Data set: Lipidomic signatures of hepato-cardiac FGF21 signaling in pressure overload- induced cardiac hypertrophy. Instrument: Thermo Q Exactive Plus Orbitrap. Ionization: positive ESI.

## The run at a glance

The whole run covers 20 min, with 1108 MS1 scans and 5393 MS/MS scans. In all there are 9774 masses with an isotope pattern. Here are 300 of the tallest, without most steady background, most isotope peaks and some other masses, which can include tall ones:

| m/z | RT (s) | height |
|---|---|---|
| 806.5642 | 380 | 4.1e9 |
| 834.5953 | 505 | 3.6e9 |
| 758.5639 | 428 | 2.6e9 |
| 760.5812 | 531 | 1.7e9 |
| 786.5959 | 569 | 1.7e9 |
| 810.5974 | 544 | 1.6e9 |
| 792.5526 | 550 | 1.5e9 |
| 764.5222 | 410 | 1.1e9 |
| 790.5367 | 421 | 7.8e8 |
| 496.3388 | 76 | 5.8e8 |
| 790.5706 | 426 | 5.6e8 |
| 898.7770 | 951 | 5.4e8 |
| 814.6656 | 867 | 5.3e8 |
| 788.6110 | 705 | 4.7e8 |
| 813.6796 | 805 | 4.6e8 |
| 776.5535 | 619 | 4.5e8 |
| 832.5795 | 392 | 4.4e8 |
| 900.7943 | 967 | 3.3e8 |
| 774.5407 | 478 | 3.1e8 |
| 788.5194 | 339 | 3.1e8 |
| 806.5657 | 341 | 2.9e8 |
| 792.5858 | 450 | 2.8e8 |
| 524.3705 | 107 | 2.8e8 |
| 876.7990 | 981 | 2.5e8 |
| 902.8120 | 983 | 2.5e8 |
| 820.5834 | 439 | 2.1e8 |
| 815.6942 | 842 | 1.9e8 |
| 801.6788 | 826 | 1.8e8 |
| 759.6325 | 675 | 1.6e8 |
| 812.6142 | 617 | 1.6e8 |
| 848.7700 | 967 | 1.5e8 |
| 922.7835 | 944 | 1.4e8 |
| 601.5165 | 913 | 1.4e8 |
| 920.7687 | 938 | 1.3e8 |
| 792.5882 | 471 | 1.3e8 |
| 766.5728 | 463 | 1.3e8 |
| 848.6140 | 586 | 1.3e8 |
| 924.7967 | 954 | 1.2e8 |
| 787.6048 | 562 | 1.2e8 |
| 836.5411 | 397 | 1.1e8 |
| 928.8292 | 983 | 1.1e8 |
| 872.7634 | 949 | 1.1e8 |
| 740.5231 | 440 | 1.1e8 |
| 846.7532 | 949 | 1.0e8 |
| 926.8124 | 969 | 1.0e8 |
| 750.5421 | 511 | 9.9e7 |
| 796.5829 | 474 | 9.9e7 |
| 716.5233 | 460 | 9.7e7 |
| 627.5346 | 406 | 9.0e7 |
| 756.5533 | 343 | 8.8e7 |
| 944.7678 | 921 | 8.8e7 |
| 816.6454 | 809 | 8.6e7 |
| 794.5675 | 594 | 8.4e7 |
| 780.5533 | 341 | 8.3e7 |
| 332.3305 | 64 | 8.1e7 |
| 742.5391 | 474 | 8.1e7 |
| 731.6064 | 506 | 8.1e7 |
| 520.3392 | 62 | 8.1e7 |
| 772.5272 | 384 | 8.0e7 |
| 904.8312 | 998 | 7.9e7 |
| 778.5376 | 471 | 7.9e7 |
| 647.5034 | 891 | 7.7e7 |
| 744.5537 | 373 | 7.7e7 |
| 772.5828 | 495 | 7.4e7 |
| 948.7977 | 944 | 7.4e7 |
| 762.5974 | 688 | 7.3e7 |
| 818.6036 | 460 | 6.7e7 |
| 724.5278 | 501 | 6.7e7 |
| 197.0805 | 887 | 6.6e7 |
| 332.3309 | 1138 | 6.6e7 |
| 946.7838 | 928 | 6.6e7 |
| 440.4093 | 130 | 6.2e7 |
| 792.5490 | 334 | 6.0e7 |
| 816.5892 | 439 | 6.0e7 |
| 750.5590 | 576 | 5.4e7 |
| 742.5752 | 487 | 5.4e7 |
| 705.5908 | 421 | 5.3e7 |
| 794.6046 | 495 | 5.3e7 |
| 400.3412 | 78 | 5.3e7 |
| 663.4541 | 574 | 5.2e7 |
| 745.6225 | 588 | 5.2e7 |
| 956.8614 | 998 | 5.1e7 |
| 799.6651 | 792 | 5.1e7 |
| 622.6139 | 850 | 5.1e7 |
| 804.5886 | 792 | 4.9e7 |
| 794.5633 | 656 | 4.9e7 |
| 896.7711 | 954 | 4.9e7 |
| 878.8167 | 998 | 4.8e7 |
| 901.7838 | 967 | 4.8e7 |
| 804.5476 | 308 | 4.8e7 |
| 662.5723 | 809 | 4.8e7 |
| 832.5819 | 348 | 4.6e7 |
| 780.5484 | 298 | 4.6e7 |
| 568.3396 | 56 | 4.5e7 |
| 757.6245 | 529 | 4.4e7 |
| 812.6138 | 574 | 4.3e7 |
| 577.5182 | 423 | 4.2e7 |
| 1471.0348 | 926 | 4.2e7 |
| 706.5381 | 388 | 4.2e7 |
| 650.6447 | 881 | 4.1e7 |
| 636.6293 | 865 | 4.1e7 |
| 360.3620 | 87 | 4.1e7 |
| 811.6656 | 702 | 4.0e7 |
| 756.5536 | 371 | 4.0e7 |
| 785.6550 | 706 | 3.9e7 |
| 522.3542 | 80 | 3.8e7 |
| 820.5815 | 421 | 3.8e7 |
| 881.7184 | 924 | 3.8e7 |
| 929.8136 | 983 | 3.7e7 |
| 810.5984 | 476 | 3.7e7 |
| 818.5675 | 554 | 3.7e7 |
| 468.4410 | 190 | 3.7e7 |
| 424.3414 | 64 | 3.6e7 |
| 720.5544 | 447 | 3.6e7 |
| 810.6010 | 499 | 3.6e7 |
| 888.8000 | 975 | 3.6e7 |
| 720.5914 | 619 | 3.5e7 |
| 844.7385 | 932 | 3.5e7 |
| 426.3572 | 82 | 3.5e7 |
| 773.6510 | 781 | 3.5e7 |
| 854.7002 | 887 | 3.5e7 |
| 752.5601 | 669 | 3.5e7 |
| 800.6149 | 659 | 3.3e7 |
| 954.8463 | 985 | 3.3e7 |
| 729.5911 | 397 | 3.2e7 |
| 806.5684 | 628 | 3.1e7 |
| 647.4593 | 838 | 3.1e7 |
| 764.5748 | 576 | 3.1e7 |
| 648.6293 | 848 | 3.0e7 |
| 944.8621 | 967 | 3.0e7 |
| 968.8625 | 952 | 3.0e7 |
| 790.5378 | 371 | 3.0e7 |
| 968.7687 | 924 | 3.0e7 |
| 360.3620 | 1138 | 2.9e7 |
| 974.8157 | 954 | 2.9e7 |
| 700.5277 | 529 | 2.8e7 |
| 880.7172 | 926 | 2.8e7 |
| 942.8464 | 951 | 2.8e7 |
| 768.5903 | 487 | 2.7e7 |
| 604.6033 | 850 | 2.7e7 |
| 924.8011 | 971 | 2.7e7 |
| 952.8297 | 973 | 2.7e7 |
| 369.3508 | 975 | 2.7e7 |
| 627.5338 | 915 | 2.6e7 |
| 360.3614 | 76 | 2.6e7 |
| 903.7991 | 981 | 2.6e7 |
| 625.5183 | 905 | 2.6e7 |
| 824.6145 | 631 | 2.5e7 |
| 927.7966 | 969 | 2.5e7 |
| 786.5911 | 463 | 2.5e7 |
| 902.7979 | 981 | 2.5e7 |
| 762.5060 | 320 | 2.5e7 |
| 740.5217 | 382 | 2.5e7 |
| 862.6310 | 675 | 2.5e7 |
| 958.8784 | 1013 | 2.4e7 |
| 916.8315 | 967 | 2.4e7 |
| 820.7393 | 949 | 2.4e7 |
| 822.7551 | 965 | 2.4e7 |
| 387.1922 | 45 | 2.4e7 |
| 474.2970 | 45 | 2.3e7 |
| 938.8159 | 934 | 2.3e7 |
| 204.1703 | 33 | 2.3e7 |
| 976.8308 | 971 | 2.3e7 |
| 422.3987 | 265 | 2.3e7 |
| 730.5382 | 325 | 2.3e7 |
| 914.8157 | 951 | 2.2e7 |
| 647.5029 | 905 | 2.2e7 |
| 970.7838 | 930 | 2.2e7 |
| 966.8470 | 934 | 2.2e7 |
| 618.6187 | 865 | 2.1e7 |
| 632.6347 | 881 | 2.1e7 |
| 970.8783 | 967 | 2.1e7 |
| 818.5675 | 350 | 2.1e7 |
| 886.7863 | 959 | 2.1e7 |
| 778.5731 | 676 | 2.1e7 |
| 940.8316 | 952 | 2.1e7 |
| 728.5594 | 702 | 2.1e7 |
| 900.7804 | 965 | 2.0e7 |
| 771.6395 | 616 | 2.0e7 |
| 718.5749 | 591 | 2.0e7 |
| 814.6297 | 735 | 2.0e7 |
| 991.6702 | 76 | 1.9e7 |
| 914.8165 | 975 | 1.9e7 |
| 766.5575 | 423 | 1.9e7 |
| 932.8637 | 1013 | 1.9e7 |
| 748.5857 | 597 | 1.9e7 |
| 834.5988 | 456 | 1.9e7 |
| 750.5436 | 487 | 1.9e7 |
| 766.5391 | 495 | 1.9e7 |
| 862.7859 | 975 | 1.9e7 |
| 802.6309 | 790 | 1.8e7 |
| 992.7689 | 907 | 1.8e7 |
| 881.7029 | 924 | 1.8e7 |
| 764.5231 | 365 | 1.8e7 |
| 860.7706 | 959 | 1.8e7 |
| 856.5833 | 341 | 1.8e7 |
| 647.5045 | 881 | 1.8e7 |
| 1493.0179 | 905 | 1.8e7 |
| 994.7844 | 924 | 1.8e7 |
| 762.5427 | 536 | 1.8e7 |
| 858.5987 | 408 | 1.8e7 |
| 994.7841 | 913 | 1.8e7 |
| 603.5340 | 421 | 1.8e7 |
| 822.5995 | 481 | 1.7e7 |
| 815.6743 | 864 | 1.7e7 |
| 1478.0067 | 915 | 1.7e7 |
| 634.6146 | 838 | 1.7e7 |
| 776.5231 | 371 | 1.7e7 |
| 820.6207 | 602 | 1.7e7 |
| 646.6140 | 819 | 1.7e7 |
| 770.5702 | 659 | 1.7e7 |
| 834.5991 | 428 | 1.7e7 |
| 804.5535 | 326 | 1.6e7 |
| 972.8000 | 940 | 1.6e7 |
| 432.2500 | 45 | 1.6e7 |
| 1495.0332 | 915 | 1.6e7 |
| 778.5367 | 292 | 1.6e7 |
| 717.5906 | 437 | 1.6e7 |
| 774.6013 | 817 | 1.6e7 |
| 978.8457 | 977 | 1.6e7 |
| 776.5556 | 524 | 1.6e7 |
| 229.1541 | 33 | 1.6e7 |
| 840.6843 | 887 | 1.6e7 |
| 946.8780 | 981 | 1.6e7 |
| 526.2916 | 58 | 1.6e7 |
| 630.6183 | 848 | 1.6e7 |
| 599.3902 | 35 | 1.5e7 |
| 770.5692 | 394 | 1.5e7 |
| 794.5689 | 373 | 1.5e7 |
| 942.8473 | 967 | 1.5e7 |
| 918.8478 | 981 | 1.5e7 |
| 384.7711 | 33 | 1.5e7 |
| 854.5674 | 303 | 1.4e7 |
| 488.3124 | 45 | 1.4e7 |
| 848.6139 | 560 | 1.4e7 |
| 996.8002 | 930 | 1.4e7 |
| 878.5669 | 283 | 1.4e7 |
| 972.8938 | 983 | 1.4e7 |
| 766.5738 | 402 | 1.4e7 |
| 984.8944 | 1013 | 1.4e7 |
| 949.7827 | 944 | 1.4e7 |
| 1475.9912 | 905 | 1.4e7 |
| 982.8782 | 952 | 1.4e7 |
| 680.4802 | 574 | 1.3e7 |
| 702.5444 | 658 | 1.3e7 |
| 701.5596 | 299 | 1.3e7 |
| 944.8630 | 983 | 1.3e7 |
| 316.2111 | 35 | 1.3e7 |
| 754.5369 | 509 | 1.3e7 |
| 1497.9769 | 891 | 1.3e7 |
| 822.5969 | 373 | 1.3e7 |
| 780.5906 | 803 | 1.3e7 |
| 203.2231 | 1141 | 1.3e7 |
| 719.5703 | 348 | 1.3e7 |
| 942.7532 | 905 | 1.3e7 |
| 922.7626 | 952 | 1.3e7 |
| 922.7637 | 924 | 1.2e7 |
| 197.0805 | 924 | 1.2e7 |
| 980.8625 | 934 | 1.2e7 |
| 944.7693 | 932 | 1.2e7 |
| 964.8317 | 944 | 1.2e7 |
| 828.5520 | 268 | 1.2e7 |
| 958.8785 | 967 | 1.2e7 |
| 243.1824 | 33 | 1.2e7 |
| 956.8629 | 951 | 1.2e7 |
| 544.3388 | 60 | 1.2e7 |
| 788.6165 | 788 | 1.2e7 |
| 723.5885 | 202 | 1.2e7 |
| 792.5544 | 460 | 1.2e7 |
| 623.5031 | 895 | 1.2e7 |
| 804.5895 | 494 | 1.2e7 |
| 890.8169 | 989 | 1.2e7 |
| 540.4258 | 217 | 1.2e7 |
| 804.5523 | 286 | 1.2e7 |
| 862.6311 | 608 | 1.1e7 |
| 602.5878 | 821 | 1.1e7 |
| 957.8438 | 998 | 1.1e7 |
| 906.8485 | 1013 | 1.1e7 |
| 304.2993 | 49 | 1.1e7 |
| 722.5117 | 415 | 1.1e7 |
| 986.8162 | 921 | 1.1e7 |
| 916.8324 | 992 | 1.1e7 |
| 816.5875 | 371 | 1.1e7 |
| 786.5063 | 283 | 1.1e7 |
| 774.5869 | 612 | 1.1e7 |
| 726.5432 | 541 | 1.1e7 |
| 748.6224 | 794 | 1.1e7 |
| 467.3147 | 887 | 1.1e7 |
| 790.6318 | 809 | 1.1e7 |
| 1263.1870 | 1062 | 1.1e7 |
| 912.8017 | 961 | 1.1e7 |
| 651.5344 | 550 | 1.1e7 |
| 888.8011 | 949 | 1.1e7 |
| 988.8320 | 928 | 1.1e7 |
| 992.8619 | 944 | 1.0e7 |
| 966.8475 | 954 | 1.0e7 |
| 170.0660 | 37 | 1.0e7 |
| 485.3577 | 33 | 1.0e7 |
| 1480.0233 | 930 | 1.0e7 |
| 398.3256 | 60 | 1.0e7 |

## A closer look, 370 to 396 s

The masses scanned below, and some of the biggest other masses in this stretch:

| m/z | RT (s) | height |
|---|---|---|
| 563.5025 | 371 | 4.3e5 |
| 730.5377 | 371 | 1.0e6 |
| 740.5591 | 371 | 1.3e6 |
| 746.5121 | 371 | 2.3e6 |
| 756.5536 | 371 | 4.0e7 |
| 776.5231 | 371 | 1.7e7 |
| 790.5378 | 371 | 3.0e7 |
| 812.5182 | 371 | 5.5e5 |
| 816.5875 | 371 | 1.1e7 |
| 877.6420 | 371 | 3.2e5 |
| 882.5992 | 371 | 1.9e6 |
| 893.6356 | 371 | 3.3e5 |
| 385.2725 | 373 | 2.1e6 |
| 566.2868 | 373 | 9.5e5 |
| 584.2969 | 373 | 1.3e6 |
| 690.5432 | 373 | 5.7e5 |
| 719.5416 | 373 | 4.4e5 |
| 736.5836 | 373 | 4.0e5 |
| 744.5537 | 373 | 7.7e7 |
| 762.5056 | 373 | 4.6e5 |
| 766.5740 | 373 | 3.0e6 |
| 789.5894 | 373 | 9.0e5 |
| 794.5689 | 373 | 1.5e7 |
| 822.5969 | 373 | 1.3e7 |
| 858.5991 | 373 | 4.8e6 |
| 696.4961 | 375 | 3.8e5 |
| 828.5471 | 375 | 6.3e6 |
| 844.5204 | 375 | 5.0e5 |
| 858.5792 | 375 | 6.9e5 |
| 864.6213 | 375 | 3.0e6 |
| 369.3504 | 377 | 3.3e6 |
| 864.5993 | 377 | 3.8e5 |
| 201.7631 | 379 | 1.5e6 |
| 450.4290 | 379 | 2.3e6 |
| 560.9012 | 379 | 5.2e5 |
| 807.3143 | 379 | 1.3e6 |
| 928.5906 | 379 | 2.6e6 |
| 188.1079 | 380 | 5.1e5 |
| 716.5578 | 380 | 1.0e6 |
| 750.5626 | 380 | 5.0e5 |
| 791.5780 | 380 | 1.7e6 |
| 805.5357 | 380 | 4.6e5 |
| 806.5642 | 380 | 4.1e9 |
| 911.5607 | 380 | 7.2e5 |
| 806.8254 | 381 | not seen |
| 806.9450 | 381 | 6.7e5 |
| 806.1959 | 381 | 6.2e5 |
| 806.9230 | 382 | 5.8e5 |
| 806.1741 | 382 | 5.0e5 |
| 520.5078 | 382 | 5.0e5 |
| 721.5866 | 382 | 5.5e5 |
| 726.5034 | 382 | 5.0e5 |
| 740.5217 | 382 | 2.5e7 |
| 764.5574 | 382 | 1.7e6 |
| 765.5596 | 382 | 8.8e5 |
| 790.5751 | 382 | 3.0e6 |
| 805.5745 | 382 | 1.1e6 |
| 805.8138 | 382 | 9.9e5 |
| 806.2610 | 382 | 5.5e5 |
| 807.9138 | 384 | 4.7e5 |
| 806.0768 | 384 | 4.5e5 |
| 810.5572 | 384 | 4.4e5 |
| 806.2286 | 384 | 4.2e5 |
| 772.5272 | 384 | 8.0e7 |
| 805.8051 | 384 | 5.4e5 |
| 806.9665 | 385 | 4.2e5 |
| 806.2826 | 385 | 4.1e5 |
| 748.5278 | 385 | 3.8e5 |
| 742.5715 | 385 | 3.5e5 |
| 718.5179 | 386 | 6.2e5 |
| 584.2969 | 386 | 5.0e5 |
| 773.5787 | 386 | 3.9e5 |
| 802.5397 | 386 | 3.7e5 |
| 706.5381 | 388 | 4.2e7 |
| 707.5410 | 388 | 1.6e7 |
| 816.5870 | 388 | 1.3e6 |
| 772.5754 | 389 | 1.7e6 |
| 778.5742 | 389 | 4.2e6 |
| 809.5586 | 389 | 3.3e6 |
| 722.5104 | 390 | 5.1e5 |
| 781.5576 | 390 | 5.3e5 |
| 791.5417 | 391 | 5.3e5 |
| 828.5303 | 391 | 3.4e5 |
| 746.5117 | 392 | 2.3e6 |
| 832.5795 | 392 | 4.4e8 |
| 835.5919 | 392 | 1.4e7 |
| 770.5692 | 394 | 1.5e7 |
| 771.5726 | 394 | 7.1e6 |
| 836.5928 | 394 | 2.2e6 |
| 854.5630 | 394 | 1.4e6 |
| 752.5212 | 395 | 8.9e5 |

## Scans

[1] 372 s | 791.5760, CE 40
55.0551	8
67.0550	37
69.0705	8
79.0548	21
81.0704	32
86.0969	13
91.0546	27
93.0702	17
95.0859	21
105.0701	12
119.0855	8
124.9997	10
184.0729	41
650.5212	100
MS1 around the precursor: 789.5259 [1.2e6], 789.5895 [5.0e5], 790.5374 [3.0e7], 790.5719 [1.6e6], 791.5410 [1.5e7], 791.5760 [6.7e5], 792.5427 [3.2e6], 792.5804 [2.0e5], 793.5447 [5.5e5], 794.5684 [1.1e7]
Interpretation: Likely the lipid PC O-38:7 (C46H80NO7P, [M+H]+). The selected precursor is its M+1 isotope peak. The spectrum may be mixed.

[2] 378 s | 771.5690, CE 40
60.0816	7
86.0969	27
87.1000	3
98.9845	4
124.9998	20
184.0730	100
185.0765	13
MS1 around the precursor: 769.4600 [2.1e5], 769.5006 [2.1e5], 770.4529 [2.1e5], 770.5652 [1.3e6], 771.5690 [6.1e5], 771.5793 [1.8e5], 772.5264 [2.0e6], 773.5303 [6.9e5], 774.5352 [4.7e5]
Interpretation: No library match. No confident formula. Fragments with one fitting formula: 86.0969 C5H12N+, 60.0816 C3H10N+.

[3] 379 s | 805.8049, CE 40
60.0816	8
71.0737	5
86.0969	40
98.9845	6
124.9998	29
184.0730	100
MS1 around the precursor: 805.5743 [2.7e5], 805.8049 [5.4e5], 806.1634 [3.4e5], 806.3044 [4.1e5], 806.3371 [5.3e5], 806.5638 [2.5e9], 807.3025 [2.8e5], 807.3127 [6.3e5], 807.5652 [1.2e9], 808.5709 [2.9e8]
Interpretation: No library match. No confident formula. Fragments with one fitting formula: 86.0969 C5H12N+, 60.0816 C3H10N+. The spectrum may be mixed.

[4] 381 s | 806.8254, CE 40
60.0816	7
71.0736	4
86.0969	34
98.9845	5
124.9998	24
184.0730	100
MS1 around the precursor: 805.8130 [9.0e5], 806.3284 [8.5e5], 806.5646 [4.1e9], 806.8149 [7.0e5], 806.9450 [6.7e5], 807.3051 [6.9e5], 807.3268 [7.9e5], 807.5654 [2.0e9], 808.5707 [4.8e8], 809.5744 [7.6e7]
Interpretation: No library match. No confident formula. Fragments with one fitting formula: 86.0969 C5H12N+, 60.0816 C3H10N+.

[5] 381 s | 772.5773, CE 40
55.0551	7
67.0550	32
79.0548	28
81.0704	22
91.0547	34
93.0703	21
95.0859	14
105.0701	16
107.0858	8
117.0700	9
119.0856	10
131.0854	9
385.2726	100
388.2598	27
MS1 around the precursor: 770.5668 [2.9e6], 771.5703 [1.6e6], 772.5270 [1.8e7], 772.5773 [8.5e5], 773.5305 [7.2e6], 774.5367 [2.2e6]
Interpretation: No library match. No confident formula. Fragments with one fitting formula: 131.0854 C10H11+, 119.0856 C9H11+, 117.0700 C9H9+, 107.0858 C8H11+, 105.0701 C8H9+, 95.0859 C7H11+, 93.0703 C7H9+, 91.0547 C7H7+, 81.0704 C6H9+, 79.0548 C6H7+, 67.0550 C5H7+, 55.0551 C4H7+. Possible markers: 91.0547 (benzyl or tropylium). The spectrum may be mixed.

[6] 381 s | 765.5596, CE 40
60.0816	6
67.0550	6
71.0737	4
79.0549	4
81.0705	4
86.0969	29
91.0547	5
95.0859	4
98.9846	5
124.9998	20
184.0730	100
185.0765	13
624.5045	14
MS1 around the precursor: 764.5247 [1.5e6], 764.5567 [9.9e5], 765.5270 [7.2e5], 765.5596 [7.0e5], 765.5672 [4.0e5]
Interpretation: Likely the lipid PC O-36:6 (C44H78NO7P, [M+H]+). The selected precursor is its M+1 isotope peak. The spectrum may be mixed.

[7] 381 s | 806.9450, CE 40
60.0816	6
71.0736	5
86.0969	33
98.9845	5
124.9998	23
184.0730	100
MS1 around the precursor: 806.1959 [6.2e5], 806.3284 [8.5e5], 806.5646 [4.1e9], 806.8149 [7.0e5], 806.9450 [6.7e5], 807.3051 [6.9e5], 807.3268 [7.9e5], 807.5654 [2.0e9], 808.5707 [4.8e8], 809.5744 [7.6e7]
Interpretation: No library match. No confident formula. Fragments with one fitting formula: 86.0969 C5H12N+, 60.0816 C3H10N+. The spectrum may be mixed.

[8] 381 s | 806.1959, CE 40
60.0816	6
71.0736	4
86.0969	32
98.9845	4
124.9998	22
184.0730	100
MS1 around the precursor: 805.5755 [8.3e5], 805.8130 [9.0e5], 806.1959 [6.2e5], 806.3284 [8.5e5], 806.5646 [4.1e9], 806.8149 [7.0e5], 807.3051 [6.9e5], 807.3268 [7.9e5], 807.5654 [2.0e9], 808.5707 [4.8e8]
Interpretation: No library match. No confident formula. Fragments with one fitting formula: 86.0969 C5H12N+, 60.0816 C3H10N+. The spectrum may be mixed.

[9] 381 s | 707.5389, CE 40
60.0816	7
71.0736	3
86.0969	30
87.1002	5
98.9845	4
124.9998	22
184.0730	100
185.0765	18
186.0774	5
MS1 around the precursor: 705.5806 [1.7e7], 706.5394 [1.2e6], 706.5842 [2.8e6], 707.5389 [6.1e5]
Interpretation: Likely the lipid PC 30:0 (C38H76NO8P, [M+H]+). The selected precursor is its M+1 isotope peak.

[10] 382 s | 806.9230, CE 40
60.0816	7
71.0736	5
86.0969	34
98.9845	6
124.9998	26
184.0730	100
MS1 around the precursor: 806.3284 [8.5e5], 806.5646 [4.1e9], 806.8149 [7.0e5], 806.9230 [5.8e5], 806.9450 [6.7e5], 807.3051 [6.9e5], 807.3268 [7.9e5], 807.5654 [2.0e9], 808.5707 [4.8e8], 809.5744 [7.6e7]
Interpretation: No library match. No confident formula. Fragments with one fitting formula: 86.0969 C5H12N+, 60.0816 C3H10N+. The spectrum may be mixed.

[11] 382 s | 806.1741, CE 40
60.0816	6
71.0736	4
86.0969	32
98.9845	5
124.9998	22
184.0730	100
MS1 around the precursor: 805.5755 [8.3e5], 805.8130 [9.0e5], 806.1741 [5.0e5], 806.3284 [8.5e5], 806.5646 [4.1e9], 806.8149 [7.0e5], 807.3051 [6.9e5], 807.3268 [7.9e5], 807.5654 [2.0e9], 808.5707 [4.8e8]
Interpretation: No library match. No confident formula. Fragments with one fitting formula: 86.0969 C5H12N+, 60.0816 C3H10N+. The spectrum may be mixed.

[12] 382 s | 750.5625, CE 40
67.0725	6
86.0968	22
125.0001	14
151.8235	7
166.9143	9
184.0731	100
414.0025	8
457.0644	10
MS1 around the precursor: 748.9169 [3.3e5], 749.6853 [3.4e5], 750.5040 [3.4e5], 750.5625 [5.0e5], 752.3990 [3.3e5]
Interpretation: The ion is C40H81NO9P+. Likely class: Glycerophospholipids.
Peaks: 86.0968 = C5H12N+; 125.0001 = C2H6O4P+

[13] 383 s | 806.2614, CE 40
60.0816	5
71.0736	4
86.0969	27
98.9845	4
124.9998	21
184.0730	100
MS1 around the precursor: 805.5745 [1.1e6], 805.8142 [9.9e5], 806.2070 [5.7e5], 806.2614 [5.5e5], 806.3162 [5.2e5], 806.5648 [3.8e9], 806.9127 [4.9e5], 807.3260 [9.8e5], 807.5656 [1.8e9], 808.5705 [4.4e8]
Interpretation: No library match. No confident formula. Fragments with one fitting formula: 86.0969 C5H12N+, 60.0816 C3H10N+. The spectrum may be mixed.

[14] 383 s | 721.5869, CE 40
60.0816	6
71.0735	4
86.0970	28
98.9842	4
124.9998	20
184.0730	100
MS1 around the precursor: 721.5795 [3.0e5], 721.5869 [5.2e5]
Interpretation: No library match. Formula candidates: C39H82N2O7P+ 0.26. Fragments with one fitting formula: 86.0970 C5H12N+, 60.0816 C3H10N+.

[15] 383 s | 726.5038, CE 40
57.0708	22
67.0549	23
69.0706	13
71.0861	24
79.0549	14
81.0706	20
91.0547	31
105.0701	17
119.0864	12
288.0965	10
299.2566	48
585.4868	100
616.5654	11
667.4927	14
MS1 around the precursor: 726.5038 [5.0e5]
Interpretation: Lipid: PE 35:4 (C40H72NO8P, [M+H]+). Sum composition; the individual chains are not resolved.
Peaks: 57.0708 = C4H9+; 67.0549 = C5H7+; 69.0706 = C5H9+; 71.0861 = C5H11+; 79.0549 = C6H7+; 81.0706 = C6H9+; 91.0547 = C7H7+; 105.0701 = C8H9+; 119.0864 = C9H11+; 585.4868 = C38H65O4+; 667.4927 = C38H70NO6P+•

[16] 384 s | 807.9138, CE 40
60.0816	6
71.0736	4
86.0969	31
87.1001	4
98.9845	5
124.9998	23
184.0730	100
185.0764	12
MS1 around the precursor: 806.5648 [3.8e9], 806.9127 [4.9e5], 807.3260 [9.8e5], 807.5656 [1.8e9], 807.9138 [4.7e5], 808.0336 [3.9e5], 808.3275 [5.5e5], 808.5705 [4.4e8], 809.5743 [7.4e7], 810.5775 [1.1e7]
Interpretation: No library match. No confident formula. Fragments with one fitting formula: 86.0969 C5H12N+, 60.0816 C3H10N+. The spectrum may be mixed.

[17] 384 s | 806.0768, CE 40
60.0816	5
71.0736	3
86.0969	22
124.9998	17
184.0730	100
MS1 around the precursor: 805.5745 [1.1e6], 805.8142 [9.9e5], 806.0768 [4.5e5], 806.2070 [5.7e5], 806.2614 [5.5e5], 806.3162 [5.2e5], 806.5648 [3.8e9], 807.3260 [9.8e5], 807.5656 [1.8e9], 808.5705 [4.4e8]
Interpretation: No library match. No confident formula. Fragments with one fitting formula: 86.0969 C5H12N+, 60.0816 C3H10N+. The spectrum may be mixed.

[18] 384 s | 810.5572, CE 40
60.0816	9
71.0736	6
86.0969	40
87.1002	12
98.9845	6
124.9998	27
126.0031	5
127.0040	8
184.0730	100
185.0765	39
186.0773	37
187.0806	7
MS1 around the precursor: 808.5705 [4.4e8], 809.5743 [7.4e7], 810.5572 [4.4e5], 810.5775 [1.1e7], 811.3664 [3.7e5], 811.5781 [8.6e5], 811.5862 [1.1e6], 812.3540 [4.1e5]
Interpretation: Ion formula probably C45H81NO9P+. The spectrum may be mixed.
Peaks: 60.0816 = C3H10N+; 86.0969 = C5H12N+; 98.9845 = H4O4P+; 124.9998 = C2H6O4P+; 186.0773 = C8H12NO4+

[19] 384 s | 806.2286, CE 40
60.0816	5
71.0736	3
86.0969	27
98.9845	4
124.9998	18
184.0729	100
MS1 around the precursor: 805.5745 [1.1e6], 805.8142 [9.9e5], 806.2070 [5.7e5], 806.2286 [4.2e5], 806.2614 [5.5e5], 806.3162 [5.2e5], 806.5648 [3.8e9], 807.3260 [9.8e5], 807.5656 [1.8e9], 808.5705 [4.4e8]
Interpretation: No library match. No confident formula. Fragments with one fitting formula: 86.0969 C5H12N+, 60.0816 C3H10N+. The spectrum may be mixed.

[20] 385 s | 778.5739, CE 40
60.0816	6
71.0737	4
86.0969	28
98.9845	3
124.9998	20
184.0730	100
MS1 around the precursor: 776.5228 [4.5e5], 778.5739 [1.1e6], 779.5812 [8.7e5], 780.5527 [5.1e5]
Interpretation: Ion formula probably C45H81NO7P+.
Peaks: 60.0816 = C3H10N+; 86.0969 = C5H12N+; 124.9998 = C2H6O4P+

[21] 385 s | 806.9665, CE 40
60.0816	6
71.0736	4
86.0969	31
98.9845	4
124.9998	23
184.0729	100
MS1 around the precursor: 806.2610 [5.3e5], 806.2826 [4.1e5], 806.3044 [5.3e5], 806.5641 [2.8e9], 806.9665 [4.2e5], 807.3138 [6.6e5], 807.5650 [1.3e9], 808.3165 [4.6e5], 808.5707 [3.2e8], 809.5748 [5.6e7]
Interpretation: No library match. No confident formula. Fragments with one fitting formula: 86.0969 C5H12N+, 60.0816 C3H10N+. The spectrum may be mixed.

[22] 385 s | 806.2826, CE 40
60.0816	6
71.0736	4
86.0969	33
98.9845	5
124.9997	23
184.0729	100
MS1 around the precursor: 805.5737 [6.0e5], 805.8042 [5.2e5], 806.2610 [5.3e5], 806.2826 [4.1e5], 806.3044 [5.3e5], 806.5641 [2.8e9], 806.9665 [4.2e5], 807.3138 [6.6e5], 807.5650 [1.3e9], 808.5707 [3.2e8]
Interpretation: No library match. No confident formula. Fragments with one fitting formula: 86.0969 C5H12N+, 60.0816 C3H10N+. The spectrum may be mixed.

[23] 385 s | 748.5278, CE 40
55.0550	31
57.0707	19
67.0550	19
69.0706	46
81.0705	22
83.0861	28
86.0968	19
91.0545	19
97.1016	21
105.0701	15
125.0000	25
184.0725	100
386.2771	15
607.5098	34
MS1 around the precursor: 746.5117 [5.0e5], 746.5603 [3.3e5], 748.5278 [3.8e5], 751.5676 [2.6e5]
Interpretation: The ion is C43H75NO7P+. Likely class: Glycerophospholipids. A better scan would help confirm this.
Peaks: 55.0550 = C4H7+; 57.0707 = C4H9+; 67.0550 = C5H7+; 69.0706 = C5H9+; 81.0705 = C6H9+; 83.0861 = C6H11+; 86.0968 = C5H12N+; 91.0545 = C7H7+; 97.1016 = C7H13+; 105.0701 = C8H9+; 125.0000 = C2H6O4P+; 607.5098 = C41H67O3+

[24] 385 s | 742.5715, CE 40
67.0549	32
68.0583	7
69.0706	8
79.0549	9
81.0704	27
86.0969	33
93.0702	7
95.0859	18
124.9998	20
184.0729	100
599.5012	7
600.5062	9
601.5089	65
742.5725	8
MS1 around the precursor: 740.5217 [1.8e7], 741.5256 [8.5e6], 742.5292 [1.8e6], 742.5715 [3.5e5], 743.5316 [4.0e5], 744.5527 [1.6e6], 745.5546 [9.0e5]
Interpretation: Likely the lipid PC O-34:3 (C42H80NO7P, [M+H]+). The spectrum may be mixed.
Peaks: 67.0549 = C5H7+; 69.0706 = C5H9+; 79.0549 = C6H7+; 81.0704 = C6H9+; 86.0969 = C5H12N+; 93.0702 = C7H9+; 95.0859 = C7H11+; 124.9998 = C2H6O4P+; 742.5725 = C42H81NO7P+ (precursor)

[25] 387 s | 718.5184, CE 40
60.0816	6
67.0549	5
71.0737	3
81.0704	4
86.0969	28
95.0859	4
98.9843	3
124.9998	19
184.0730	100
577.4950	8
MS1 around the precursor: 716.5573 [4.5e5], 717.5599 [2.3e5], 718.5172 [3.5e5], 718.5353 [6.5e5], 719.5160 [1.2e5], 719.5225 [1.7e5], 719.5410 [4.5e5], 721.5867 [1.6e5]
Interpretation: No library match. No confident formula. Fragments with one fitting formula: 86.0969 C5H12N+, 60.0816 C3H10N+. The spectrum may be mixed.

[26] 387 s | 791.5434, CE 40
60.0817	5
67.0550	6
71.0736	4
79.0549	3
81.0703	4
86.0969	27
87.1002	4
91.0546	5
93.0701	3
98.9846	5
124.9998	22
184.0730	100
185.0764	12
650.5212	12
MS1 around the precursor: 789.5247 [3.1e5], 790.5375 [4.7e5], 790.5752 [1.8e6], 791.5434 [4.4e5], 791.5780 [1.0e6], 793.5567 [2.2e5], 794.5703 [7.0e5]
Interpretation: Ion formula probably C45H77NO8P+. The selected precursor is its M+1 isotope peak. The spectrum may be mixed.

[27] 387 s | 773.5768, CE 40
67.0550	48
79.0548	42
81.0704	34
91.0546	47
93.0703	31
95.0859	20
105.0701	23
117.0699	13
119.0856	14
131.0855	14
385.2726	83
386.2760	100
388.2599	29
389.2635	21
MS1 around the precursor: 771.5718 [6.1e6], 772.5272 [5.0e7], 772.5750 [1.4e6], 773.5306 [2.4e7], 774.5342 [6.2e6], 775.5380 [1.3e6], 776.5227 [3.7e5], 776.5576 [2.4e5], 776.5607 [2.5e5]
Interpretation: Ion formula probably C40H83N2NaO8P+. Another ion of the same compound would help confirm this. The spectrum may be mixed.
Peaks: 67.0550 = C5H7+; 79.0548 = C6H7+; 81.0704 = C6H9+; 91.0546 = C7H7+; 93.0703 = C7H9+; 95.0859 = C7H11+; 105.0701 = C8H9+; 117.0699 = C9H9+; 119.0856 = C9H11+; 131.0855 = C10H11+

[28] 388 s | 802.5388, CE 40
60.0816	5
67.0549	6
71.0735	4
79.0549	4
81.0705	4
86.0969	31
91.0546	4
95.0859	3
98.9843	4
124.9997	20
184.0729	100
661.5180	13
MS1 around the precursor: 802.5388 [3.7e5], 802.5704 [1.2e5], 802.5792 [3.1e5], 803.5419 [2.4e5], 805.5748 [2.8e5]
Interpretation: Ion formula probably C46H77NO8P+. Likely class: Glycerophospholipids. The spectrum may be mixed.
Peaks: 60.0816 = C3H10N+; 67.0549 = C5H7+; 79.0549 = C6H7+; 86.0969 = C5H12N+; 91.0546 = C7H7+; 124.9997 = C2H6O4P+

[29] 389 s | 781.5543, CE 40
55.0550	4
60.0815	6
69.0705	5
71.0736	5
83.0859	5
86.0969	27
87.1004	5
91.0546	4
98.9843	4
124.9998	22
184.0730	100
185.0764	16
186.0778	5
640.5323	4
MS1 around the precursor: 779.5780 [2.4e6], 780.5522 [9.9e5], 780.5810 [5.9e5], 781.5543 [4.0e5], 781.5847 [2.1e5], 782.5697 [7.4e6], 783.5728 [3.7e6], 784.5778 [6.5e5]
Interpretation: The ion is C42H80NNaO8P+. Likely class: Glycerophospholipids. The selected precursor is its M+1 isotope peak.

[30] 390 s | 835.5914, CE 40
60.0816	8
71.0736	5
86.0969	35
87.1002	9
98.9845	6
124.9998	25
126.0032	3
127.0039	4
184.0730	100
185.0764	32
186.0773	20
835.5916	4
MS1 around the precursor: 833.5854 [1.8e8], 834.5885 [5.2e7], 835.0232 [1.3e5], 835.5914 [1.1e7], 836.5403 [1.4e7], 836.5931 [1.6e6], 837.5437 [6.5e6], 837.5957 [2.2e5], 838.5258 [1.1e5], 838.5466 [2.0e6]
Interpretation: Ion formula probably C47H84N2O8P+.
Peaks: 60.0816 = C3H10N+; 86.0969 = C5H12N+; 98.9845 = H4O4P+; 124.9998 = C2H6O4P+; 835.5916 = C47H84N2O8P+ (precursor)

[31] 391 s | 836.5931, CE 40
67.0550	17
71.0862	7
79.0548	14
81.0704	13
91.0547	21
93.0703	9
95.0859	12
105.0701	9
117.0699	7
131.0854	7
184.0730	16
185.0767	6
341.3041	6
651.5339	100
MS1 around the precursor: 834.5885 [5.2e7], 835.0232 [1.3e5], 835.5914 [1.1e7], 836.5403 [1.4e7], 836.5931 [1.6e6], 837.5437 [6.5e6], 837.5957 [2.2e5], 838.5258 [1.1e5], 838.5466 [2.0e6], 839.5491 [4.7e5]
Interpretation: Ion formula probably C40H86NO16+. This spectrum alone may not be enough to confirm it. The spectrum may be mixed.
Peaks: 67.0550 = C5H7+; 71.0862 = C5H11+; 79.0548 = C6H7+; 81.0704 = C6H9+; 91.0547 = C7H7+; 93.0703 = C7H9+; 95.0859 = C7H11+; 105.0701 = C8H9+; 117.0699 = C9H9+; 131.0854 = C10H11+; 341.3041 = C21H41O3+

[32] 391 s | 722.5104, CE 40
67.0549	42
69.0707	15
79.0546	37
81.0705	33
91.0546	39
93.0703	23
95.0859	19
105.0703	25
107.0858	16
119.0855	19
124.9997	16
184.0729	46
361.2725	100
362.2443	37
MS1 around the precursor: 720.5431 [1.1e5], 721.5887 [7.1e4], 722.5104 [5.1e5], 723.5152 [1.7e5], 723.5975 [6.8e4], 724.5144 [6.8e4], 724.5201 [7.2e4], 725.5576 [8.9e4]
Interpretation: Ion formula probably C41H73NO7P+. Likely class: Glycerophospholipids.
Peaks: 67.0549 = C5H7+; 69.0707 = C5H9+; 79.0546 = C6H7+; 81.0705 = C6H9+; 91.0546 = C7H7+; 93.0703 = C7H9+; 95.0859 = C7H11+; 105.0703 = C8H9+; 107.0858 = C8H11+; 119.0855 = C9H11+; 124.9997 = C2H6O4P+; 361.2725 = C23H37O3+; 362.2443 = C18H37NO4P+

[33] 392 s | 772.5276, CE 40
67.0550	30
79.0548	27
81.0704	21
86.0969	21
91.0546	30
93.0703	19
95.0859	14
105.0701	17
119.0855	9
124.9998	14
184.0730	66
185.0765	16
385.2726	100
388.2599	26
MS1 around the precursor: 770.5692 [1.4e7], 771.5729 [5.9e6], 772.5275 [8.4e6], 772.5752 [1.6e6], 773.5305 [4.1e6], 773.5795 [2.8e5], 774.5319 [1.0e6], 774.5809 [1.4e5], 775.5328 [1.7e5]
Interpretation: C45H75NO7P+; most likely C45H74NO7P as [M+H]+. No structure assigned. Likely class: Glycerophospholipids. A better scan would help confirm this.
Peaks: 67.0550 = C5H7+; 79.0548 = C6H7+; 81.0704 = C6H9+; 86.0969 = C5H12N+; 91.0546 = C7H7+; 93.0703 = C7H9+; 95.0859 = C7H11+; 105.0701 = C8H9+; 119.0855 = C9H11+; 124.9998 = C2H6O4P+; 388.2599 = C20H39NO4P+

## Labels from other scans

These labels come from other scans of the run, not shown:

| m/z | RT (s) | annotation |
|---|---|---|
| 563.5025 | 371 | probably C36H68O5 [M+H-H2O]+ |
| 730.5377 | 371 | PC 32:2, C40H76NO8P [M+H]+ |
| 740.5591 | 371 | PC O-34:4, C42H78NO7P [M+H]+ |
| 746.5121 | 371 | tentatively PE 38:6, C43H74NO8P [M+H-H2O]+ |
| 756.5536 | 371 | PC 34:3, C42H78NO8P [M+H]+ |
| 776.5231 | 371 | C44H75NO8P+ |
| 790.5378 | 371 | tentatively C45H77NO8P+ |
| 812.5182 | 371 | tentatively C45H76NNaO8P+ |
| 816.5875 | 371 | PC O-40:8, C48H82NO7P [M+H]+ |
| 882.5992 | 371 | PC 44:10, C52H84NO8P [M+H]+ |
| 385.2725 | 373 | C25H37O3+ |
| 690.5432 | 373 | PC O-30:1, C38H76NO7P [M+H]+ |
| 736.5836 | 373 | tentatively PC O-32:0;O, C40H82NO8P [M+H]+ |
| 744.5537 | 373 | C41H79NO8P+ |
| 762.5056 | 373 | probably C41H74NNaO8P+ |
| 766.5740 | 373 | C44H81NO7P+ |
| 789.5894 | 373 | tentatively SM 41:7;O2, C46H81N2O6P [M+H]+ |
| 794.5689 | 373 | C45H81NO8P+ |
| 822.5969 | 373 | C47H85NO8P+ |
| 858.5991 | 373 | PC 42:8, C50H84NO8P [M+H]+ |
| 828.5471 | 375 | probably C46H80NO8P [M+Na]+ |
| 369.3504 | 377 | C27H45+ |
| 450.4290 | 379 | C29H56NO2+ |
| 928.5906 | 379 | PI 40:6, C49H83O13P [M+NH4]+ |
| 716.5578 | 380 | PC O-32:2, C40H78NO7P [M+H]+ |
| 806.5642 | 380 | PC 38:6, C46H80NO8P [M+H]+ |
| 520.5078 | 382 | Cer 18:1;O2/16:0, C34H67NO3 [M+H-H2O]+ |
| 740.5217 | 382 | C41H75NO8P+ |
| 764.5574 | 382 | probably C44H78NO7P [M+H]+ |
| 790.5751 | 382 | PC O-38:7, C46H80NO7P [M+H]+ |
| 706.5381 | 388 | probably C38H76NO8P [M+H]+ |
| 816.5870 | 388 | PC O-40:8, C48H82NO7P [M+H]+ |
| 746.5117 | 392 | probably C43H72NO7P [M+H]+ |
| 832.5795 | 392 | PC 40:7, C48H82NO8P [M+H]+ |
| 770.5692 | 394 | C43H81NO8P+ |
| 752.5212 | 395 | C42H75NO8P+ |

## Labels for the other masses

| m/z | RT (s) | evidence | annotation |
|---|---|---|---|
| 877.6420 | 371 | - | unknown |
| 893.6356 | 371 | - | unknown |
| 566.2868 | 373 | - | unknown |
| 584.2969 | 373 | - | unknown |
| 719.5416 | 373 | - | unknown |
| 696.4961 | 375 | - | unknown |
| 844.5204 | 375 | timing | probably [M+K]+ of the molecule that gives 828.5471 (C46H80NO8P) |
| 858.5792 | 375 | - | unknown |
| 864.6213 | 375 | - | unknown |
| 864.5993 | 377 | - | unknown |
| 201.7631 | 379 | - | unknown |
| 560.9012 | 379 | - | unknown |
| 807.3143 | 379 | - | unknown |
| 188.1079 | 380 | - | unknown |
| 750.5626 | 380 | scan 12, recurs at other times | C40H81NO9P+ (perhaps background, or a peak's tail) |
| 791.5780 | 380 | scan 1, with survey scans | probably an isotope peak of 790.5751 |
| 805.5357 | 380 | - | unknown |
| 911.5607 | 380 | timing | probably [M+H]+ of the molecule that gives 928.5906 (PI 40:6) |
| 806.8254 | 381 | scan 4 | unknown |
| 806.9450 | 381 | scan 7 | unknown |
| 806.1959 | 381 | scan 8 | unknown |
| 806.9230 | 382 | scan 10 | unknown |
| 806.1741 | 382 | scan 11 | unknown |
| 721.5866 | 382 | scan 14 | unknown |
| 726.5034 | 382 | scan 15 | PE 35:4, C40H72NO8P [M+H]+ |
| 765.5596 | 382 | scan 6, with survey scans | probably an isotope peak of 764.5574 |
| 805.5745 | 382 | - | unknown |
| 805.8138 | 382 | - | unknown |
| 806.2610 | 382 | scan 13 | unknown |
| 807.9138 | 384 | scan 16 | unknown |
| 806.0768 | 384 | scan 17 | unknown |
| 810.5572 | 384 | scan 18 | tentatively C45H81NO9P+ (the spectrum may be mixed) |
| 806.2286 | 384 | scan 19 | unknown |
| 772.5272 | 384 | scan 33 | probably C45H74NO7P [M+H]+ |
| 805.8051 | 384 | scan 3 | unknown |
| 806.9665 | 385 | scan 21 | unknown |
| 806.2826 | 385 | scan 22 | unknown |
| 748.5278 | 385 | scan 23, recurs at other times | probably C43H75NO7P+ (perhaps background, or a peak's tail) |
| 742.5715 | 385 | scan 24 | likely PC O-34:3, C42H80NO7P [M+H]+ (the spectrum may be mixed) |
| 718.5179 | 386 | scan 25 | unknown |
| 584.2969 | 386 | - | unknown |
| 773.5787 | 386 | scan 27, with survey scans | probably an isotope peak of 770.5692, and not the ion that its scan alone suggests |
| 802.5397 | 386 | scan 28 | tentatively C46H77NO8P+ (the spectrum may be mixed) |
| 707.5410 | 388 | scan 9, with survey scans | probably an isotope peak of 706.5381 |
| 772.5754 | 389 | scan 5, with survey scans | probably an isotope peak of 770.5692 |
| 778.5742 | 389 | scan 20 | tentatively C45H81NO7P+ |
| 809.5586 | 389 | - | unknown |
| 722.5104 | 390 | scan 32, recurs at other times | tentatively C41H73NO7P+ (perhaps background, or a peak's tail) |
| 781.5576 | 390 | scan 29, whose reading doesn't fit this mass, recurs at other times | unknown (perhaps background, or a peak's tail) |
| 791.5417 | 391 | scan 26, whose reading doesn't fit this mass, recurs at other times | unknown (perhaps background, or a peak's tail) |
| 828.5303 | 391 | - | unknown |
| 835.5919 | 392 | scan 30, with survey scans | probably an isotope peak of 832.5795, and not the ion that its scan alone suggests |
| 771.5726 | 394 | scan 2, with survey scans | probably an isotope peak of 770.5692 |
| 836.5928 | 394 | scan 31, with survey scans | probably an isotope peak of 832.5795, and not the ion that its scan alone suggests |
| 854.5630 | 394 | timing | probably [M+Na]+ of the molecule that gives 832.5795 (PC 40:7) |

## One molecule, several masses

- At 375 s, 2 masses probably come from one molecule, C46H80NO8P: 828.5471 [M+Na]+ and 844.5204 [M+K]+.
- At 379 s, 2 masses probably come from one molecule, PI 40:6 (C49H83O13P): 928.5906 [M+NH4]+ and 911.5607 [M+H]+.
- At 392 s, 2 masses probably come from one molecule, PC 40:7 (C48H82NO8P): 832.5795 [M+H]+ and 854.5630 [M+Na]+.